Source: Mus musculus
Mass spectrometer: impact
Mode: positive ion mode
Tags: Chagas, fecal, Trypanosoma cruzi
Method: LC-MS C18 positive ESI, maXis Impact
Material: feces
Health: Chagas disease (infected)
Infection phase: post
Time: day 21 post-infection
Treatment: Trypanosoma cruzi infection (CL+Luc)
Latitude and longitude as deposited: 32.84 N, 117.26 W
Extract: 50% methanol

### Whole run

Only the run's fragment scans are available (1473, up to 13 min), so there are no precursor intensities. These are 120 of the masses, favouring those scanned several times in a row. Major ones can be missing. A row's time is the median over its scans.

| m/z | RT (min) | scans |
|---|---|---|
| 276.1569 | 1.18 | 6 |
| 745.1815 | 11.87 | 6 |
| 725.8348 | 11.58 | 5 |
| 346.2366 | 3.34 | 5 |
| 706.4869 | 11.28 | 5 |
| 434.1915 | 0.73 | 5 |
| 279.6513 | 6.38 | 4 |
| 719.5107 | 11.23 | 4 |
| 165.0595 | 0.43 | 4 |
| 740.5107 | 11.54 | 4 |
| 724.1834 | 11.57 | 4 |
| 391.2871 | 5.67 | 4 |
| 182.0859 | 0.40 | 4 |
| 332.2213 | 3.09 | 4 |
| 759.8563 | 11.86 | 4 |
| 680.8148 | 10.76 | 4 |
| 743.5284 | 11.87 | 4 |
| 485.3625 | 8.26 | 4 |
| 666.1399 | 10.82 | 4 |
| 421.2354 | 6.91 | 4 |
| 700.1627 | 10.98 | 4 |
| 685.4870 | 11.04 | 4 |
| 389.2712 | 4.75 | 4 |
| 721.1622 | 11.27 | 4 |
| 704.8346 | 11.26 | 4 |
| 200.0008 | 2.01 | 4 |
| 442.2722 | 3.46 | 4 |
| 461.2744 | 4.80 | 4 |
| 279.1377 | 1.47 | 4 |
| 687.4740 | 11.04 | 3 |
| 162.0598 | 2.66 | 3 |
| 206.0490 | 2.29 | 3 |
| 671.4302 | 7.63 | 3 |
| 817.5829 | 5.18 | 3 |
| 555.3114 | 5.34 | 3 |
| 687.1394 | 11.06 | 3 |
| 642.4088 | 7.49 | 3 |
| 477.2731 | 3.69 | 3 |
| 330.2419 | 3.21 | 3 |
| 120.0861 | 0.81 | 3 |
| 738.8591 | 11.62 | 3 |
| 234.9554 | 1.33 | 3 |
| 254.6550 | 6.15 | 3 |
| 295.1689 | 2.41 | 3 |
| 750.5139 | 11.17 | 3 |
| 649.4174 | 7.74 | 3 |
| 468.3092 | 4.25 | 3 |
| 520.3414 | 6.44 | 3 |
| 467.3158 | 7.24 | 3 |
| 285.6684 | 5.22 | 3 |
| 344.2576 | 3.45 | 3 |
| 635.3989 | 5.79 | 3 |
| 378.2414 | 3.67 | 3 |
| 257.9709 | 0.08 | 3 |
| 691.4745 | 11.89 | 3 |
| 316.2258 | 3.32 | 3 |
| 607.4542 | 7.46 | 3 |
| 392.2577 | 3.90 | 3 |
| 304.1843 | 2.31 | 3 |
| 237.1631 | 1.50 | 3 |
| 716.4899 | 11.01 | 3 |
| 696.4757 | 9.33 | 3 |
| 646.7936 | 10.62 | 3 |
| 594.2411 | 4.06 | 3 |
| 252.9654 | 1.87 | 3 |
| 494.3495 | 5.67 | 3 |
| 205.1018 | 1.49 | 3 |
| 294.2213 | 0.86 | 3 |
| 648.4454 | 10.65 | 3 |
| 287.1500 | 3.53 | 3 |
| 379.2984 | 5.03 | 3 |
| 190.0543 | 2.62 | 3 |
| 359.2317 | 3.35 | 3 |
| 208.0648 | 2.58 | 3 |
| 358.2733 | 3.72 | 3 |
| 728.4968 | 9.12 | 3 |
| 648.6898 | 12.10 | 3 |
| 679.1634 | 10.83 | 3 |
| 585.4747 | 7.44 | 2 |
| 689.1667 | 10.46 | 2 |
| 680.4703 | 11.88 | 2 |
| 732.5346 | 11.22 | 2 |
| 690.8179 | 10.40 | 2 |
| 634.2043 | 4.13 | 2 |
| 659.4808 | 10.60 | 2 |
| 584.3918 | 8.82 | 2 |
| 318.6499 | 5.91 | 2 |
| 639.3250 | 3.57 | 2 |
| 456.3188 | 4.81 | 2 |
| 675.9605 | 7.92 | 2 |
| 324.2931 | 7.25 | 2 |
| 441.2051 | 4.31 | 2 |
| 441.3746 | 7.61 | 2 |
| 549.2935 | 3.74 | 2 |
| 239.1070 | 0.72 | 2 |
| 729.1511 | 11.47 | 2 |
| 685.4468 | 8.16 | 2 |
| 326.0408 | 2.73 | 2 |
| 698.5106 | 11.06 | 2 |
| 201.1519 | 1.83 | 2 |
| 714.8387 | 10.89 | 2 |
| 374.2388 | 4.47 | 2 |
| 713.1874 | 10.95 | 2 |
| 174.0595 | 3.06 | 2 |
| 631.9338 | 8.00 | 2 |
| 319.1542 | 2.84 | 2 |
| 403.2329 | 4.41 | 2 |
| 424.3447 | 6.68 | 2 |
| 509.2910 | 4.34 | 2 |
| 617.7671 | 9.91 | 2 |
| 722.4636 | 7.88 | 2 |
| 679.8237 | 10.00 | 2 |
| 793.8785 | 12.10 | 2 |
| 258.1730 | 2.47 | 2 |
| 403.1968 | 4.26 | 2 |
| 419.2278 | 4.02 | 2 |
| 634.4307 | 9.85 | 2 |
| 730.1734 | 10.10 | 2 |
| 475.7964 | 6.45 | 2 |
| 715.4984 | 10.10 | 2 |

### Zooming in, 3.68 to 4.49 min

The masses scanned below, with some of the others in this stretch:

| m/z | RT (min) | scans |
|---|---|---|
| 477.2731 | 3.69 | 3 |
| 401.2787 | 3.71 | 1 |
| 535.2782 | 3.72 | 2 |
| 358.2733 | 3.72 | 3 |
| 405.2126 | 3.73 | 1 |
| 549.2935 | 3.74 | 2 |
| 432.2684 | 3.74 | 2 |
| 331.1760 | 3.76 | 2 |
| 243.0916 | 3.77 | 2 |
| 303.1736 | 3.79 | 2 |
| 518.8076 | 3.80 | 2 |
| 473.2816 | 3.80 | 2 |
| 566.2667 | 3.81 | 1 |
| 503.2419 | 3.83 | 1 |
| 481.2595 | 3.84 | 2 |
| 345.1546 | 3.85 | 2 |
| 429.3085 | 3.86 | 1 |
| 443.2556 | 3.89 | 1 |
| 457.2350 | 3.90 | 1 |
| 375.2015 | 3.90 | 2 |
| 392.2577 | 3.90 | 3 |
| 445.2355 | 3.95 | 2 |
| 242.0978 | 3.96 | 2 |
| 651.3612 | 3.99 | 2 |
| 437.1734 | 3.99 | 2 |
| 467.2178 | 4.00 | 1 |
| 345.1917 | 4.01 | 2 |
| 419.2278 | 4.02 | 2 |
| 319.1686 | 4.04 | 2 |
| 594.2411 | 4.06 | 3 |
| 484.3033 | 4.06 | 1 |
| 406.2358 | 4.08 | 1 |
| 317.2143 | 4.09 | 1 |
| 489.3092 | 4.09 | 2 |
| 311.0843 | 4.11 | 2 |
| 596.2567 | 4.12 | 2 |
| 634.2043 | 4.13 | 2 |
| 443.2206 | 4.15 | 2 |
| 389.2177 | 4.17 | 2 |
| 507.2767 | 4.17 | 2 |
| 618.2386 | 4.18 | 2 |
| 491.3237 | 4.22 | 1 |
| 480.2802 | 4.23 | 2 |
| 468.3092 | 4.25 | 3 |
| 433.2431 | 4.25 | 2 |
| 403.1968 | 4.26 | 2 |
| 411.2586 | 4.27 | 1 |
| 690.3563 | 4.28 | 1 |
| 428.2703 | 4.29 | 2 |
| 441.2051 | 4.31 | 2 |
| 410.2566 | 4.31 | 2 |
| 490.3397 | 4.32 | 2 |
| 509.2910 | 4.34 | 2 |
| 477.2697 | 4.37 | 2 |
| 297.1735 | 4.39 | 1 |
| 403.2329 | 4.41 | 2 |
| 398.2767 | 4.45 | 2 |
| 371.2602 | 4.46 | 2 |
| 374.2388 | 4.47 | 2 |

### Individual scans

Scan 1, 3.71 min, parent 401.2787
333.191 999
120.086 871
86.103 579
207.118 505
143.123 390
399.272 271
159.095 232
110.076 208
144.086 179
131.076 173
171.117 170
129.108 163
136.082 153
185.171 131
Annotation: The ion is C19H37N4O5+. This scan alone may not settle the call. Much of the strong signal is not assigned to this ion.

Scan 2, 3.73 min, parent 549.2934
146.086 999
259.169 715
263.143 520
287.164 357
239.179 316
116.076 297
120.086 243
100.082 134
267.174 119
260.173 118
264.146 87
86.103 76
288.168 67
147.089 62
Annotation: Ion formula probably C27H41N4O8+. (p = 0.63).
Peak formulas, by exact mass: 239.179: C18H23+

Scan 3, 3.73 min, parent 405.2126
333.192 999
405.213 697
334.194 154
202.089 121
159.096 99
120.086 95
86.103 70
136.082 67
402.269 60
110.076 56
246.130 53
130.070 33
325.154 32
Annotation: Likely formula C17H34O9 ([M+Na]+, ion C17H34NaO9+). (p = 0.82).
Structure candidates for C17H34O9 [M+Na]+, most likely first: CCOCCOCCOCCOCCOCCOCCOCCC(=O)O, p=0.24; not listed, p=0.76

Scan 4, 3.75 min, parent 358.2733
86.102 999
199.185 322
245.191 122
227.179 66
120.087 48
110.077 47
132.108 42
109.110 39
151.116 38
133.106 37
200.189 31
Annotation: Ion formula probably C18H36N3O4+. Much of the strong signal is not assigned to this ion.

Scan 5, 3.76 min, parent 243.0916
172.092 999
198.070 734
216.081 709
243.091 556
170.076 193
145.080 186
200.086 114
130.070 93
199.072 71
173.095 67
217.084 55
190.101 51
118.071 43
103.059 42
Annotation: Likely lumichrome, Cc1cc2nc3[nH]c(=O)[nH]c(=O)c3nc2cc1C (C12H10N4O2, [M+H]+). Much of the strong signal is not assigned to this ion.

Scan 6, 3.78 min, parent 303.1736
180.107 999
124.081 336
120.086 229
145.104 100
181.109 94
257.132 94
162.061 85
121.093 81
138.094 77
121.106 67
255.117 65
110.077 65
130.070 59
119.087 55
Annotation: Ion formula probably C17H23N2O3+. This scan alone may not settle the call. Much of the strong signal is not assigned to this ion.

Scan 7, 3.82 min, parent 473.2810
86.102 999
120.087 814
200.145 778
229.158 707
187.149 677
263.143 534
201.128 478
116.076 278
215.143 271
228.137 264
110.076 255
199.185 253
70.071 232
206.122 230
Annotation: Likely formula C22H40N4O5S ([M+H]+, ion C22H41N4O5S+). This scan alone may not settle the call. (p = 0.80).
Peak formulas, by exact mass: 187.149: C14H19+; 200.145: C14H18N+; 201.128: C14H17O+; 206.122: C9H20NO2S+

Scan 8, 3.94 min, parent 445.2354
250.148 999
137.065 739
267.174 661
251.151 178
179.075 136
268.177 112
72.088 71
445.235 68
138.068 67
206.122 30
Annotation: [M+H]+ of C24H32N2O6; best candidate, uncertain: JBIR-94, COc1cc(CCC(=O)NCCCCNC(=O)CCc2ccc(O)c(OC)c2)ccc1O. (p = 0.67). Class: Phenols.
Structure candidates for C24H32N2O6 [M+H]+, most likely first: JBIR-94, COc1cc(CCC(=O)NCCCCNC(=O)CCc2ccc(O)c(OC)c2)ccc1O, p=0.67; not listed, p=0.33

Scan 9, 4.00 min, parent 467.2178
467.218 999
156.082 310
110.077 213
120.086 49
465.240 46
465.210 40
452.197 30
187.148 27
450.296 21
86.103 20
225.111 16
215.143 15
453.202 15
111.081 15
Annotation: Elutes with scan 8, and the two masses fit one molecule, C24H32N2O6, as [M+H]+ there and [M+Na]+ here. So this ion is probably C24H32N2NaO6+.

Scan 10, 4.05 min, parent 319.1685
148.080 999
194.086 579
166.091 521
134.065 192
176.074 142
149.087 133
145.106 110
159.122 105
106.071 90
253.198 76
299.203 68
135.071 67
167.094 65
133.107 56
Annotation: The ion is C17H23N2O4+. This scan alone may not settle the call. Much of the strong signal is not assigned to this ion.

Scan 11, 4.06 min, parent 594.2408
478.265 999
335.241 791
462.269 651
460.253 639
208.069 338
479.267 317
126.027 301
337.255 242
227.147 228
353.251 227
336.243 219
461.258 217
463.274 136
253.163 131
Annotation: Likely formula C26H43NO10S2 ([M+H]+, ion C26H44NO10S2+). (p = 0.85). Class: Steroids and steroid derivatives.
Structure candidates for C26H43NO10S2 [M+H]+, most likely first: CC(CCC(=O)NCCS(=O)(=O)O)C1CCC2C3C(=O)CC4CC(OS(=O)(=O)O)CCC4(C)C3CC(O)C12C (in silico), p=0.04; CC(CCC(=O)NCCS(=O)(=O)O)C1CCC2C3C(OS(=O)(=O)O)CC4CC(=O)CCC4(C)C3CC(O)C12C (in silico), p=0.03; CC(CCC(=O)NCCS(=O)(=O)O)C1CCC2C3C(O)CC4CC(=O)CCC4(C)C3CC(OS(=O)(=O)O)C12C (in silico), p=0.03; not listed, p=0.90
Peak formulas, by exact mass: 227.147: C13H23OS+; 253.163: C15H25OS+; 337.255: C24H33O+

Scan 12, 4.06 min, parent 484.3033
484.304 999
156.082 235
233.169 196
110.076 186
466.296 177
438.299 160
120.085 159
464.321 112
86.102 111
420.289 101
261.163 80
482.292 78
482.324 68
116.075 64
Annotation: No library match. Formula: undetermined. Losses from the precursor: H2O to 466.296, CH2O2 to 438.299, CH2O2 + H2O to 420.289. Fragments with one fitting formula: 156.082 C11H10N+.

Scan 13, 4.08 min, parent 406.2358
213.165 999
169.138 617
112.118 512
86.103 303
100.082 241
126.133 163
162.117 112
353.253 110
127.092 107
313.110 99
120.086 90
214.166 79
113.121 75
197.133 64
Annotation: Ion formula probably C21H32N3O5+. This scan alone may not settle the call. Much of the strong signal is not assigned to this ion.

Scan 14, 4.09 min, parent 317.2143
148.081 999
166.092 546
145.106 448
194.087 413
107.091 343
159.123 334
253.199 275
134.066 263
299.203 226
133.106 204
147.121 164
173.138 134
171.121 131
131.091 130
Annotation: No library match. Formula: undetermined. Losses from the precursor: H2O to 299.203, CH2O2 + H2O to 253.199.

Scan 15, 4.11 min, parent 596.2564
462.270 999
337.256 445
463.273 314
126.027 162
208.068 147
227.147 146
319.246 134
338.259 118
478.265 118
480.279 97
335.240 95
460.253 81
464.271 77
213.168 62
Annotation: Tentatively 3-Sulfocholyltaurine, CC(CCC(=O)NCCS(=O)(=O)O)C1CCC2C3C(O)CC4CC(OS(=O)(=O)O)CCC4(C)C3CC(O)C12C or a related isomer (C26H45NO10S2, [M+H]+). (p = 0.52). Class: Steroids and steroid derivatives.
Structure candidates for C26H45NO10S2 [M+H]+, most likely first: 3-Sulfocholyltaurine, CC(CCC(=O)NCCS(=O)(=O)O)C1CCC2C3C(O)CC4CC(OS(=O)(=O)O)CCC4(C)C3CC(O)C12C, p=0.40; CC(CCC(=O)NCCS(=O)(=O)O)C1CCC2C3C(OS(=O)(=O)O)CC4CC(O)CCC4(C)C3CC(O)C12C, p=0.13; CC(CCC(=O)NCCS(=O)(=O)O)C1CCC2C3C(OS(=O)(=O)O)C(O)C4CC(O)CCC4(C)C3CCC12C, p=0.06; not listed, p=0.41
Peak formulas, by exact mass: 213.168: C13H25S+; 227.147: C13H23OS+; 460.253: C22H38NO9+

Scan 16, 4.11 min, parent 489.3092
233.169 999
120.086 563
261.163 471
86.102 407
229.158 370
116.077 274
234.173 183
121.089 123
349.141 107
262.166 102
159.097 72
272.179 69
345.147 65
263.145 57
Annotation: Likely formula C26H40N4O5 ([M+H]+, ion C26H41N4O5+).

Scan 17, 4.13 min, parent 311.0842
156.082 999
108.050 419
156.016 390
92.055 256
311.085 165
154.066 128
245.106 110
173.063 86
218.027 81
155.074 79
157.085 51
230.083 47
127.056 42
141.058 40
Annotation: Likely Sulfadimethoxine, COc1cc(NS(=O)(=O)c2ccc(N)cc2)nc(OC)n1 (C12H14N4O4S, [M+H]+). (p = 0.77). Class: Benzene and substituted derivatives.
Structure candidates for C12H14N4O4S [M+H]+, most likely first: Sulfadimethoxine, COc1cc(NS(=O)(=O)c2ccc(N)cc2)nc(OC)n1, p=0.77; sulphamoprine, COc1cc(OC)nc(NS(=O)(=O)c2ccc(N)cc2)n1, p=0.09; Sulfadoxine, COc1ncnc(NS(=O)(=O)c2ccc(N)cc2)c1OC, p=0.05; not listed, p=0.09
Peak formulas, by exact mass: 108.050: C3H10NOS+; 127.056: C10H7+; 156.082: C11H10N+; 173.063: C8H13O2S+; 218.027: C11H8NO2S+; 245.106: C12H13N4O2+; 311.085: C12H15N4O4S+ precursor

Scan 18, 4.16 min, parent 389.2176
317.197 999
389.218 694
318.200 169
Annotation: Ion formula probably C17H34NaO8+. (p = 0.80).
Structure candidates for C17H34O8 [M+Na]+, most likely first: CCCCOCCOCCOCCOCCOCCOCCC(=O)O, p=0.37; not listed, p=0.63

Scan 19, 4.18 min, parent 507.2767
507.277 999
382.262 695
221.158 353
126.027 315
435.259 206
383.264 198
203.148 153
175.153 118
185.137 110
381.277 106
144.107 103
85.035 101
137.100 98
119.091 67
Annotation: Ion formula probably C23H43N2O8S+. (p = 0.51).
Peak formulas, by exact mass: 119.091: C6H15S+; 185.137: C11H21S+; 203.148: C11H23OS+; 221.158: C11H25O2S+; 507.277: C23H43N2O8S+ precursor

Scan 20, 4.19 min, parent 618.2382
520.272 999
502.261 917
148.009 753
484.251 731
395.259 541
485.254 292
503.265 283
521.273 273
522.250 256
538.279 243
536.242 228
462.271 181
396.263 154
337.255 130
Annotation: Appears at about the same time as scan 15, and together they fit one molecule, C26H45NO10S2, as [M+H]+ there and [M+Na]+ here. Tentatively 3-Sulfocholyltaurine, CC(CCC(=O)NCCS(=O)(=O)O)C1CCC2C3C(O)CC4CC(OS(=O)(=O)O)CCC4(C)C3CC(O)C12C or a related isomer (C26H45NO10S2, [M+Na]+). (p = 0.51). Class: Steroids and steroid derivatives.
Structure candidates for C26H45NO10S2 [M+Na]+, most likely first: 3-Sulfocholyltaurine, CC(CCC(=O)NCCS(=O)(=O)O)C1CCC2C3C(O)CC4CC(OS(=O)(=O)O)CCC4(C)C3CC(O)C12C, p=0.13; CC(CCC(=O)NCCS(=O)(=O)O)C1CCC2C3C(OS(=O)(=O)O)CC4CC(O)CCC4(C)C3CC(O)C12C, p=0.09; CC(CCC(=O)NCCS(=O)(=O)O)C1CCC2C3C(OS(=O)(=O)O)C(O)C4CC(O)CCC4(C)C3CCC12C, p=0.07; not listed, p=0.71
Peak formulas, by exact mass: 520.272: C26H43NNaO6S+; 536.242: C24H42NO8S2+

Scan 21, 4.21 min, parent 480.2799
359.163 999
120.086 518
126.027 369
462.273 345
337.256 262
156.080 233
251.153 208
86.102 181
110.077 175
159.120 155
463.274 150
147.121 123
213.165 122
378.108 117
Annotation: Ion formula probably C26H42NO5S+. (p = 0.51).
Structure candidates for C26H45NO7S [M+H-2H2O]+, most likely first: taurohyocholic acid, CC(CCC(=O)NCCS(=O)(=O)O)C1CCC2C3C(O)C(O)C4CC(O)CCC4(C)C3CCC12C, p=0.07; Taurocholic acid, CC(CCC(=O)NCCS(=O)(=O)O)C1CCC2C3C(O)CC4CC(O)CCC4(C)C3CC(O)C12C, p=0.04; not listed, p=0.89
Peak formulas, by exact mass: 120.086: C5H14NS+; 147.121: C8H19S+; 159.120: C9H19S+; 213.165: C16H21+; 462.273: C26H40NO4S+

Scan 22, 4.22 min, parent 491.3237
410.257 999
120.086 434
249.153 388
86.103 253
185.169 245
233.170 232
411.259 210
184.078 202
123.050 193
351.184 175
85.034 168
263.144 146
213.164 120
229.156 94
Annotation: Likely formula C26H42N4O5 ([M+H]+, ion C26H43N4O5+). (p = 0.75).
Peak formulas, by exact mass: 184.078: C12H10NO+; 213.164: C16H21+; 229.156: C11H21N2O3+; 263.144: C19H19O+

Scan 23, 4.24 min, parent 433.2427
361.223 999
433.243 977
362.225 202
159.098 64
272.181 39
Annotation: Likely formula C19H38O9 ([M+Na]+, ion C19H38NaO9+). (p = 0.71).
Structure candidates for C19H38O9 [M+Na]+, most likely first: CCCCOCCOCCOCCOCCOCCOCCOCCC(=O)O, p=0.23; not listed, p=0.77

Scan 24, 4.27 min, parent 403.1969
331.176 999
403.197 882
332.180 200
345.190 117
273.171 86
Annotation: Likely formula C17H32O9 ([M+Na]+, ion C17H32NaO9+). (p = 0.81).
Structure candidates for C17H32O9 [M+Na]+, most likely first: C=CCOCCOCCOCCOCCOCCOCCOCC(=O)O, p=0.21; C=COCCOCCOCCOCCOCCOCCOCCC(=O)O, p=0.13; C=CC(=O)OCCOCCOCCOCCOCCOCCOCCO, p=0.04; not listed, p=0.62

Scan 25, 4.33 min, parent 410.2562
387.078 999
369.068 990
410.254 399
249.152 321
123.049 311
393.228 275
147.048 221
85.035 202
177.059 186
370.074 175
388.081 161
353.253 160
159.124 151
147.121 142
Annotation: Ion formula probably C22H36NO6+. This spectrum alone may not be enough to confirm it. Much of the strong signal is not assigned to this ion.

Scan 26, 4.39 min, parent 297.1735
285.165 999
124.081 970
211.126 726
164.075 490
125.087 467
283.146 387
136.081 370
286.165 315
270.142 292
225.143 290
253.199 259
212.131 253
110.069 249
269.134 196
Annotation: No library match. Formula: undetermined.

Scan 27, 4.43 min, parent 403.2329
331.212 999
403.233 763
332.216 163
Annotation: Likely formula C18H36O8 ([M+Na]+, ion C18H36NaO8+). (p = 0.85)

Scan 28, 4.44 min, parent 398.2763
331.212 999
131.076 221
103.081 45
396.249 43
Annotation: Elutes with scan 27, and the two masses fit one molecule, C18H36O8, as [M+Na]+ there and [M+NH4]+ here. The ion is then C18H40NO8+.
Peak formulas, by exact mass: 331.212: C17H31O6+

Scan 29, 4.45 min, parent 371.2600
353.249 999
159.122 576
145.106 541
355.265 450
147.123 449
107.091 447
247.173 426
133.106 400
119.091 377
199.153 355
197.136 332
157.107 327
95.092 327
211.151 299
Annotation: The ion is C24H35O3+. Much of the strong signal is not assigned to this ion.

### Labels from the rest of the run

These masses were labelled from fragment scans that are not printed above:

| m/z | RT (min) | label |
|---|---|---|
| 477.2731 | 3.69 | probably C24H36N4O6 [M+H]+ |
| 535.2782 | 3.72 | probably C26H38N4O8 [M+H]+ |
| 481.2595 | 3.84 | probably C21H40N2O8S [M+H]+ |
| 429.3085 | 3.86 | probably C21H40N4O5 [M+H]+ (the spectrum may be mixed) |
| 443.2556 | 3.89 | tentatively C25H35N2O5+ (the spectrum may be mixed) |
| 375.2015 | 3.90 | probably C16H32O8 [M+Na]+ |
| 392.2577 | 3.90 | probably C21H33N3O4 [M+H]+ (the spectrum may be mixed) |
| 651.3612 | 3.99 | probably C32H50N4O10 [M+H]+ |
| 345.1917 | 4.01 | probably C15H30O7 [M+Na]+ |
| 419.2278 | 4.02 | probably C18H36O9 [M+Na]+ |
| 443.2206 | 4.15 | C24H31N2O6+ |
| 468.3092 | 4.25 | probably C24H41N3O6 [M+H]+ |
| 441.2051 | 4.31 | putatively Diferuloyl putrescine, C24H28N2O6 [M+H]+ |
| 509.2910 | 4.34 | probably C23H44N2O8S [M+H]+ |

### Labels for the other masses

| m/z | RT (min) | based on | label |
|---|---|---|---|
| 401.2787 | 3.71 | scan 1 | probably C19H37N4O5+ (the spectrum may be mixed) |
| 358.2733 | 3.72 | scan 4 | tentatively C18H36N3O4+ (the spectrum may be mixed) |
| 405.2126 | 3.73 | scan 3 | probably C17H34O9 [M+Na]+ |
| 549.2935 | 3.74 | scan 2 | tentatively C27H41N4O8+ |
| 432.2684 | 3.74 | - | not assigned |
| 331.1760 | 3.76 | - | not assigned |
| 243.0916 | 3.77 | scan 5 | likely lumichrome, C12H10N4O2 [M+H]+ (the spectrum may be mixed) |
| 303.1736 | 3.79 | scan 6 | tentatively C17H23N2O3+ (the spectrum may be mixed) |
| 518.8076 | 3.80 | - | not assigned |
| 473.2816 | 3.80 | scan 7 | probably C22H40N4O5S [M+H]+ |
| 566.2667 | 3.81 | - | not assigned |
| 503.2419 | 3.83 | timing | probably [M+Na]+ of the molecule that gives 481.2595 (C21H40N2O8S) |
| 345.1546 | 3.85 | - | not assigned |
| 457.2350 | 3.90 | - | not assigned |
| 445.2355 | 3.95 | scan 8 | tentatively JBIR-94, C24H32N2O6 [M+H]+ |
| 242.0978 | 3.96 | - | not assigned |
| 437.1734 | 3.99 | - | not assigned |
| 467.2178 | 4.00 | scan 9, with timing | probably [M+Na]+ of the molecule that gives 445.2355 (tentatively JBIR-94) |
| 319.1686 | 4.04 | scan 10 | probably C17H23N2O4+ (the spectrum may be mixed) |
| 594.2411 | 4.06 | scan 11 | probably C26H43NO10S2 [M+H]+ |
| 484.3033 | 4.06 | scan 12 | not assigned |
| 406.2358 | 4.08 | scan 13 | tentatively C21H32N3O5+ (the spectrum may be mixed) |
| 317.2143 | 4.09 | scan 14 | not assigned |
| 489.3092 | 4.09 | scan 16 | probably C26H40N4O5 [M+H]+ |
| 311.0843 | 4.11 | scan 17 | likely Sulfadimethoxine, C12H14N4O4S [M+H]+, often an added standard |
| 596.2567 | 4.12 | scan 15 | tentatively 3-Sulfocholyltaurine or an isomer, C26H45NO10S2 [M+H]+ |
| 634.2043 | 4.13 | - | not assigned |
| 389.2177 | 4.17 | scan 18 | tentatively C17H34NaO8+ |
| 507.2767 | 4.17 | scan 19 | tentatively C23H43N2O8S+ |
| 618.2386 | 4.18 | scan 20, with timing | probably [M+Na]+ of the molecule that gives 596.2567 (tentatively 3-Sulfocholyltaurine or an isomer) |
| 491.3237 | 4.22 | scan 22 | probably C26H42N4O5 [M+H]+ |
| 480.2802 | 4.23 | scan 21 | tentatively C26H42NO5S+ |
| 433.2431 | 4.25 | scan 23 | probably C19H38O9 [M+Na]+ |
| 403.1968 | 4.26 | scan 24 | probably C17H32O9 [M+Na]+ |
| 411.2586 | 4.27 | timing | probably [M+H]+ of the molecule that gives 433.2431 (C19H38O9) |
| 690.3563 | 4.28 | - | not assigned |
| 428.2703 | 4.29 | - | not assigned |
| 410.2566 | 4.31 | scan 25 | tentatively C22H36NO6+ (the spectrum may be mixed) |
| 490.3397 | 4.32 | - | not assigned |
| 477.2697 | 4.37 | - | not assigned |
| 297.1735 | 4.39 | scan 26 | not assigned |
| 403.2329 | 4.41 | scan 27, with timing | probably [M+Na]+ of the molecule that gives 398.2767 (C18H36O8) |
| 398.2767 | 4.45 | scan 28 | probably C18H36O8 [M+NH4]+ |
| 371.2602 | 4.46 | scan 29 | probably C24H35O3+ (the spectrum may be mixed) |
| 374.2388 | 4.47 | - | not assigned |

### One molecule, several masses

- At 3.84 min, 2 masses probably come from one molecule, C21H40N2O8S: 481.2595 [M+H]+ and 503.2419 [M+Na]+.
- At 3.95 min, 2 masses probably come from one molecule, tentatively JBIR-94 (C24H32N2O6): 445.2355 [M+H]+ and 467.2178 [M+Na]+.
- At 4.12 min, 2 masses probably come from one molecule, tentatively 3-Sulfocholyltaurine or an isomer (C26H45NO10S2): 596.2567 [M+H]+ and 618.2386 [M+Na]+.
- At 4.25 min, 2 masses probably come from one molecule, C19H38O9: 433.2431 [M+Na]+ and 411.2586 [M+H]+.
- At 4.45 min, 2 masses probably come from one molecule, C18H36O8: 398.2767 [M+NH4]+ and 403.2329 [M+Na]+.